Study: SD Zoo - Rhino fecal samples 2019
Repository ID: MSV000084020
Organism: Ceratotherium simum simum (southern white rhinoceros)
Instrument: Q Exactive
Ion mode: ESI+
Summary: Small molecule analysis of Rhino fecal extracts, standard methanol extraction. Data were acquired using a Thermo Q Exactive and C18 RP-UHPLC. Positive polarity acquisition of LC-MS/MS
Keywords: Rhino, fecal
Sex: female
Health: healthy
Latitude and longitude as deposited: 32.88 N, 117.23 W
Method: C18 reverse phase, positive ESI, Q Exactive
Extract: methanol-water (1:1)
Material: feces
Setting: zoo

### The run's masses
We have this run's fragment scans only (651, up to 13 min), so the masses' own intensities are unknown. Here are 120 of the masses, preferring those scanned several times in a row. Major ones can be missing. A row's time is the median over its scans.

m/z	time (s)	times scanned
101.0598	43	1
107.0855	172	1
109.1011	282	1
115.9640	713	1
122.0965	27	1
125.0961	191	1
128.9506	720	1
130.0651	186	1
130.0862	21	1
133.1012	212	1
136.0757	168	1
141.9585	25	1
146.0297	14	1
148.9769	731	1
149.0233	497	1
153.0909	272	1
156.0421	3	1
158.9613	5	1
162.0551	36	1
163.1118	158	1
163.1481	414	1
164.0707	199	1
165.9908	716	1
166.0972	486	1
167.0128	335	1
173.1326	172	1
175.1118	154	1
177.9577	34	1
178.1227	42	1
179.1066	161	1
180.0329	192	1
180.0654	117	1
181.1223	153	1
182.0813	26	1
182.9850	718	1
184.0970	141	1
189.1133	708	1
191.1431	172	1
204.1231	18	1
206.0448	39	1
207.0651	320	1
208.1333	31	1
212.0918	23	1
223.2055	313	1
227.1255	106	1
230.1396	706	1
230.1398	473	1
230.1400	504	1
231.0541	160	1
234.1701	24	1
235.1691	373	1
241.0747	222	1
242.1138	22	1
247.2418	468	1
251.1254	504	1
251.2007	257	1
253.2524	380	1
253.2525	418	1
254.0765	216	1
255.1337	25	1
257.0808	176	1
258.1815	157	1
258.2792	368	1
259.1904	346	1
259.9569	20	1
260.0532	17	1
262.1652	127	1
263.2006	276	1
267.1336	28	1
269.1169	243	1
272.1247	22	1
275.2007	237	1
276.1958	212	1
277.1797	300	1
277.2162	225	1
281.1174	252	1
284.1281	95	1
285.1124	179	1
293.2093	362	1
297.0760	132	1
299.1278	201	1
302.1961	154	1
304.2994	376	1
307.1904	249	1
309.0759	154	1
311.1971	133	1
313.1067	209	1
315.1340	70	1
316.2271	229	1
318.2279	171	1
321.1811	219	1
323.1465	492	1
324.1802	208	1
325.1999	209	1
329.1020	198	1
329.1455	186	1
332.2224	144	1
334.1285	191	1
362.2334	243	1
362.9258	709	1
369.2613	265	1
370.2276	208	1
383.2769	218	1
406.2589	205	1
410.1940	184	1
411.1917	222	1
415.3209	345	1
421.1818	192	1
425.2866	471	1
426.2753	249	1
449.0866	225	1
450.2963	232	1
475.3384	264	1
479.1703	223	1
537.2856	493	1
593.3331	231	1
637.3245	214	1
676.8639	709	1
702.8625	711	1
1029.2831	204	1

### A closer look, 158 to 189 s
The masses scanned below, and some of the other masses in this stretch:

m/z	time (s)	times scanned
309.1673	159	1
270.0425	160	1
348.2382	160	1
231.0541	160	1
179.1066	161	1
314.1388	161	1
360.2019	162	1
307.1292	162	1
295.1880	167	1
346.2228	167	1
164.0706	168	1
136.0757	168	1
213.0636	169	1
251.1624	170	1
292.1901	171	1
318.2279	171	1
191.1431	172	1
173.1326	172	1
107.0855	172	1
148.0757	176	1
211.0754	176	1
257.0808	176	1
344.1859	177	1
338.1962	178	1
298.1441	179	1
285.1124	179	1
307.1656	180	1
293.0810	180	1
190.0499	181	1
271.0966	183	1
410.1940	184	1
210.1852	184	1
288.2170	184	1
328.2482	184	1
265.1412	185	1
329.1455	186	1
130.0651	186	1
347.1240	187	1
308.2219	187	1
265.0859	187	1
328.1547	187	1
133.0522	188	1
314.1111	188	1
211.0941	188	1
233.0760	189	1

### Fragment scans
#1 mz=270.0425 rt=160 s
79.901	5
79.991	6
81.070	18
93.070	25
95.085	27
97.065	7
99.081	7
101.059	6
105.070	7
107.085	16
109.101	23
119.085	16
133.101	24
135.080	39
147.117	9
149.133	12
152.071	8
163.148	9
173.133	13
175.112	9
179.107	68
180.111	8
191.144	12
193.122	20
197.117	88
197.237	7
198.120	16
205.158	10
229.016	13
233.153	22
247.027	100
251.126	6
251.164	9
Small ions: 152.071 C8H10NO2+, 135.080 C9H11O+, 119.085 C9H11+, 107.085 C8H11+, 105.070 C8H9+, 97.065 C6H9O+, 95.085 C7H11+, 93.070 C7H9+, 81.070 C6H9+.

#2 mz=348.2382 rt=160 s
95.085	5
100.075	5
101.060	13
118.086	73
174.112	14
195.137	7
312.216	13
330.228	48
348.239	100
Ion C17H34NO6+, likely [M+H]+ of C17H33NO6; structure open. Confidence 0.73.
Assigned peaks:
  95.085 = C7H11+
  100.075 = C5H10NO+
  101.060 = C5H9O2+
  118.086 = C5H12NO2+
  174.112 = C8H16NO3+
  330.228 = C17H32NO5+ (H2O lost)
  348.239 = C17H34NO6+ (precursor)

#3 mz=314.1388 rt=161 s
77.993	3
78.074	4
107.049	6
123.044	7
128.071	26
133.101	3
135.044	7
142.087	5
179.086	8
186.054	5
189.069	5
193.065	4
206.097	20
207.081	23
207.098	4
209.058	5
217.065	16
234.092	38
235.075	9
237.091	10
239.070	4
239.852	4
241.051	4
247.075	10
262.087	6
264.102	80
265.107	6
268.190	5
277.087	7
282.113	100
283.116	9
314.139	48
[M+H]+ of C18H19NO4; best candidate, uncertain: Erythrinine, COC1C=CC2=CCN3CC(O)c4cc5c(cc4C23C1)OCO5. Confidence 0.56.
Assigned peaks:
  107.049 = C7H7O+
  123.044 = C7H7O2+
  128.071 = C6H10NO2+
  135.044 = C8H7O2+
  142.087 = C7H12NO2+
  179.086 = C14H11+
  186.054 = C11H8NO2+
  189.069 = C15H9+
  206.097 = C15H12N+
  207.081 = C15H11O+
  217.065 = C16H9O+
  234.092 = C16H12NO+
  235.075 = C16H11O2+
  237.091 = C16H13O2+ (C2H7NO2 lost)
  239.070 = C15H11O3+ (C3H9NO lost)
  247.075 = C17H11O2+
  262.087 = C17H12NO2+
  264.102 = C17H14NO2+
  282.113 = C17H16NO3+ (CH4O lost)
  314.139 = C18H20NO4+ (precursor)
Candidates for C18H19NO4 [M+H]+, with the chance of each:
  Erythrinine, COC1C=CC2=CCN3CC(O)c4cc5c(cc4C23C1)OCO5 (0.56)
  other (0.44)

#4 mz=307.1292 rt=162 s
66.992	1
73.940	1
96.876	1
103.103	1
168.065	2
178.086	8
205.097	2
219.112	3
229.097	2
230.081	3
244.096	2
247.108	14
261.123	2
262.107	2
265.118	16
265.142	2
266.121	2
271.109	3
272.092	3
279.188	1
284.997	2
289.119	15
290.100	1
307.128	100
Ion C15H19N2O5+, likely [M+H]+ of C15H18N2O5; structure open. Confidence 0.87.
Assigned peaks:
  168.065 = C8H10NO3+
  178.086 = C10H12NO2+
  205.097 = C11H13N2O2+
  219.112 = C12H15N2O2+ (C3H4O3 lost)
  229.097 = C13H13N2O2+ (C2H6O3 lost)
  230.081 = C13H12NO3+ (C2H7NO2 lost)
  247.108 = C13H15N2O3+ (C2H4O2 lost)
  261.123 = C14H17N2O3+ (CH2O2 lost)
  262.107 = C14H16NO4+ (CH3NO lost)
  265.118 = C13H17N2O4+ (C2H2O lost)
  271.109 = C15H15N2O3+ (2 H2O lost)
  272.092 = C15H14NO4+ (H2O + NH3 lost)
  289.119 = C15H17N2O4+ (H2O lost)
  307.128 = C15H19N2O5+ (precursor)

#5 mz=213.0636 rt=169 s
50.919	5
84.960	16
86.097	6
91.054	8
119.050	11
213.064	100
The ion is C10H10N2NaO2+. Another ion of the same compound would help confirm this.

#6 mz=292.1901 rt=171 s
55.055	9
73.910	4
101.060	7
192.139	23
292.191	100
The ion is C17H26NO3+. Confidence 0.99.
Assigned peaks:
  55.055 = C4H7+
  101.060 = C5H9O2+
  192.139 = C12H18NO+
  292.191 = C17H26NO3+ (precursor)

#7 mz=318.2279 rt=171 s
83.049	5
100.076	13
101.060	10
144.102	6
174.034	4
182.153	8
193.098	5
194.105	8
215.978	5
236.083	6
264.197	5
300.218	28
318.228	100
Ion C16H32NO5+, likely [M+H]+ of C16H31NO5; structure open. Confidence 0.91.
Assigned peaks:
  83.049 = C5H7O+
  100.076 = C5H10NO+
  101.060 = C5H9O2+
  144.102 = C7H14NO2+
  182.153 = C11H20NO+
  264.197 = C16H26NO2+ (3 H2O lost)
  300.218 = C16H30NO4+ (H2O lost)
  318.228 = C16H32NO5+ (precursor)

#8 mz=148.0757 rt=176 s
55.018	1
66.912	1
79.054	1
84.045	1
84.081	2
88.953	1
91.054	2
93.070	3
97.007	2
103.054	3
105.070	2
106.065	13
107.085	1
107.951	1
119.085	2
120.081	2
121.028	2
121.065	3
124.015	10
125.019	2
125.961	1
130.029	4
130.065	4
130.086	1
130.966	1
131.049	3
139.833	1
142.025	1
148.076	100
The ion is C9H10NO+. Confidence 0.98.
Assigned peaks:
  55.018 = C3H3O+ (C6H7N lost)
  79.054 = C6H7+ (C3H3NO lost)
  84.045 = C4H6NO+ (C5H4 lost)
  91.054 = C7H7+ (C2H3NO lost)
  93.070 = C7H9+ (C2HNO lost)
  103.054 = C8H7+ (CH3NO lost)
  105.070 = C8H9+ (HNCO lost)
  106.065 = C7H8N+ (C2H2O lost)
  120.081 = C8H10N+ (CO lost)
  121.065 = C8H9O+ (HCN lost)
  130.065 = C9H8N+ (H2O lost)
  131.049 = C9H7O+ (NH3 lost)
  148.076 = C9H10NO+ (precursor)
Candidates for C9H9NO [M+H]+, with the chance of each:
  O=C1CCc2ccccc2N1 (0.13)
  2,3-dihydro-1H-quinolin-4-one, O=C1CCNc2ccccc21 (0.04)
  Indole-3-carbinol, OCc1c[nH]c2ccccc12 (0.04)
  other (0.79)

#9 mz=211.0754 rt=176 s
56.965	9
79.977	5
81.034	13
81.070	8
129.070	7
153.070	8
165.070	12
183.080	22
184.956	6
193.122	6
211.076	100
The ion is C14H11O2+. Confidence 0.96.
Assigned peaks:
  81.034 = C5H5O+
  129.070 = C10H9+ (C4H2O2 lost)
  153.070 = C12H9+ (C2H2O2 lost)
  165.070 = C13H9+ (CH2O2 lost)
  183.080 = C13H11O+ (CO lost)
  211.076 = C14H11O2+ (precursor)

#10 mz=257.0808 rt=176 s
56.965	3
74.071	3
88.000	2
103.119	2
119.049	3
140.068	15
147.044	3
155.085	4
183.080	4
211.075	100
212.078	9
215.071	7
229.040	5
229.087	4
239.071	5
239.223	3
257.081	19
The ion is C15H13O4+. Confidence 1.00.
Assigned peaks:
  211.075 = C14H11O2+ (CH2O2 lost)
  215.071 = C13H11O3+ (C2H2O lost)
  229.087 = C14H13O3+ (CO lost)
  239.071 = C15H11O3+ (H2O lost)
  257.081 = C15H13O4+ (precursor)

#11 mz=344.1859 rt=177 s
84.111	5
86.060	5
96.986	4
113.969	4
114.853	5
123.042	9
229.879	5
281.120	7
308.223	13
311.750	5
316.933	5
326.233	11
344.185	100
Ion formula probably C20H26NO4+. A better scan would help confirm this.

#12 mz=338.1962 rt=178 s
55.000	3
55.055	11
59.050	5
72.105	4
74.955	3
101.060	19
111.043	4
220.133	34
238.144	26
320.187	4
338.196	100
The ion is C18H28NO5+. Confidence 0.99.
Assigned peaks:
  55.055 = C4H7+
  59.050 = C3H7O+
  101.060 = C5H9O2+
  220.133 = C13H18NO2+
  238.144 = C13H20NO3+
  320.187 = C18H26NO4+ (H2O lost)
  338.196 = C18H28NO5+ (precursor)
Candidates for C18H27NO5 [M+H]+, with the chance of each:
  Neosarranicine, CC=C(C)C(=O)OC1CCN2CCC(COC(=O)C(=CC)CO)C12 (0.11)
  3,6-tigloyloxy-7-hydroxytropane, CC=C(C)C(=O)OC1CC2C(O)C(OC(=O)C(C)=CC)C(C1)N2C (0.06)
  other (0.83)

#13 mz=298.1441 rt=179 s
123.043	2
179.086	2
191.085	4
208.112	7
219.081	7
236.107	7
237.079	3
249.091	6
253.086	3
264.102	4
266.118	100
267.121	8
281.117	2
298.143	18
[M+H]+ of C18H19NO3; best candidate, uncertain: Erythraline, COC1C=CC2=CCN3CCc4cc5c(cc4C23C1)OCO5. Confidence 0.65.
Assigned peaks:
  191.085 = C15H11+
  208.112 = C15H14N+ (C3H6O3 lost)
  219.081 = C16H11O+
  236.107 = C16H14NO+ (C2H6O2 lost)
  249.091 = C17H13O2+
  266.118 = C17H16NO2+ (CH4O lost)
  298.143 = C18H20NO3+ (precursor)
Candidates for C18H19NO3 [M+H]+, with the chance of each:
  Erythraline, COC1C=CC2=CCN3CCc4cc5c(cc4C23C1)OCO5 (0.65)
  other (0.35)

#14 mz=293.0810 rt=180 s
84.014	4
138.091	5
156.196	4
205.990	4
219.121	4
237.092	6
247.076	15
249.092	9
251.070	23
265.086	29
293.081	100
The ion is C18H13O4+. Confidence 1.00.
Assigned peaks:
  237.092 = C16H13O2+ (C2O2 lost)
  247.076 = C17H11O2+ (CH2O2 lost)
  251.070 = C16H11O3+ (C2H2O lost)
  265.086 = C17H13O3+ (CO lost)
  293.081 = C18H13O4+ (precursor)

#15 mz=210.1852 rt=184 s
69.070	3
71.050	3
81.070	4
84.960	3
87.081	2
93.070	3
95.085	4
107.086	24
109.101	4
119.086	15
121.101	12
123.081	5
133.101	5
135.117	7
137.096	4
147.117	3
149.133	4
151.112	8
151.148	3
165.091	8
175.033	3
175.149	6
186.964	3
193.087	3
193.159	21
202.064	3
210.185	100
The ion is C13H24NO+. Confidence 0.99.
Assigned peaks:
  69.070 = C5H9+
  71.050 = C4H7O+
  81.070 = C6H9+
  87.081 = C5H11O+
  93.070 = C7H9+
  95.085 = C7H11+
  107.086 = C8H11+
  109.101 = C8H13+
  121.101 = C9H13+ (C4H11NO lost)
  123.081 = C8H11O+ (C5H13N lost)
  133.101 = C10H13+
  135.117 = C10H15+ (C3H9NO lost)
  137.096 = C9H13O+ (C4H11N lost)
  147.117 = C11H15+
  149.133 = C11H17+ (C2H7NO lost)
  151.112 = C10H15O+ (C3H9N lost)
  151.148 = C11H19+ (C2H5NO lost)
  175.149 = C13H19+ (H2O + NH3 lost)
  193.159 = C13H21O+ (NH3 lost)
  210.185 = C13H24NO+ (precursor)

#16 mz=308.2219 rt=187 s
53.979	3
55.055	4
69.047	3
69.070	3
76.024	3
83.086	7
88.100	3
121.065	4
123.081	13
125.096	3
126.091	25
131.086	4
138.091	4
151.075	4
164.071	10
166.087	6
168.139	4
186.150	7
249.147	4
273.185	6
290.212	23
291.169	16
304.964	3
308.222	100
The ion is C18H30NO3+. Confidence 0.99.
Assigned peaks:
  55.055 = C4H7+
  69.070 = C5H9+
  83.086 = C6H11+
  121.065 = C8H9O+
  123.081 = C8H11O+
  125.096 = C8H13O+
  126.091 = C7H12NO+
  131.086 = C10H11+
  138.091 = C8H12NO+
  151.075 = C9H11O2+
  164.071 = C9H10NO2+
  166.087 = C9H12NO2+
  168.139 = C10H18NO+
  186.150 = C10H20NO2+
  273.185 = C18H25O2+ (H2O + NH3 lost)
  290.212 = C18H28NO2+ (H2O lost)
  308.222 = C18H30NO3+ (precursor)

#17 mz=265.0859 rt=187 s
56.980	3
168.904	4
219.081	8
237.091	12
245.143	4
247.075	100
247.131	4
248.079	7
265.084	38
Ion C17H13O3+, likely [M+H]+ of C17H12O3; structure open. Confidence 0.96.
Assigned peaks:
  219.081 = C16H11O+ (CH2O2 lost)
  237.091 = C16H13O2+ (CO lost)
  247.075 = C17H11O2+ (H2O lost)
  265.084 = C17H13O3+ (precursor)

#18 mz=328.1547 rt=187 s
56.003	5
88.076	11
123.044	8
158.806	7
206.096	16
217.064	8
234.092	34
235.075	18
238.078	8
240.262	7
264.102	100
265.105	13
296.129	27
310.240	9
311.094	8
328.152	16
Ion C19H22NO4+, likely [M+H]+ of C19H21NO4; structure open. Confidence 0.97.
Assigned peaks:
  88.076 = C4H10NO+
  123.044 = C7H7O2+
  206.096 = C15H12N+
  217.064 = C16H9O+
  234.092 = C16H12NO+
  235.075 = C16H11O2+
  264.102 = C17H14NO2+
  296.129 = C18H18NO3+ (CH4O lost)
  328.152 = C19H22NO4+ (precursor)
Candidates for C19H21NO4 [M+H]+, with the chance of each:
  COC1C=CC2=CCN3CC(OC)c4cc5c(cc4C23C1)OCO5 (0.44)
  other (0.56)

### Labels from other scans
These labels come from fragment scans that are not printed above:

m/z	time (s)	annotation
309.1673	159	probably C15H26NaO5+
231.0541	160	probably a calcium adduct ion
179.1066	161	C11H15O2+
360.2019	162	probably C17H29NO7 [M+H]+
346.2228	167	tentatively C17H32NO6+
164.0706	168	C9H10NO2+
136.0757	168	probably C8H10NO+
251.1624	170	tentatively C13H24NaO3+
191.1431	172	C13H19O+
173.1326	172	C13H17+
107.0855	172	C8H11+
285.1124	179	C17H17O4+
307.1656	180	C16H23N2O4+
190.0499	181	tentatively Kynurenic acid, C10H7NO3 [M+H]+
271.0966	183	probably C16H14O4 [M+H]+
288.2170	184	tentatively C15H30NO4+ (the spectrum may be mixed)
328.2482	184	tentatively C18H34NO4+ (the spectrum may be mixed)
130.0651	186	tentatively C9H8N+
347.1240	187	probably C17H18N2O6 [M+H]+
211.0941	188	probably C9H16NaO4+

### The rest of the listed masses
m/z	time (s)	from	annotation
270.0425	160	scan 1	no label
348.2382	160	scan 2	probably C17H33NO6 [M+H]+
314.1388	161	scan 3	tentatively Erythrinine, C18H19NO4 [M+H]+
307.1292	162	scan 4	probably C15H18N2O5 [M+H]+
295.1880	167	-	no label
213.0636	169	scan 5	probably C10H10N2NaO2+
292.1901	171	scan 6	C17H26NO3+
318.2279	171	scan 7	probably C16H31NO5 [M+H]+
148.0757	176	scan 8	C9H10NO+
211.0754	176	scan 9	C14H11O2+
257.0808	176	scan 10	C15H13O4+
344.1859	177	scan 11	tentatively C20H26NO4+
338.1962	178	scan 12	C18H28NO5+
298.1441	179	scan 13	tentatively Erythraline, C18H19NO3 [M+H]+
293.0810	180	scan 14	C18H13O4+
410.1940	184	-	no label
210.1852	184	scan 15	C13H24NO+
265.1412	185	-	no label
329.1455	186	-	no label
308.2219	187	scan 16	C18H30NO3+
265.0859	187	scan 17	probably C17H12O3 [M+H]+
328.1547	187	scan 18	probably C19H21NO4 [M+H]+
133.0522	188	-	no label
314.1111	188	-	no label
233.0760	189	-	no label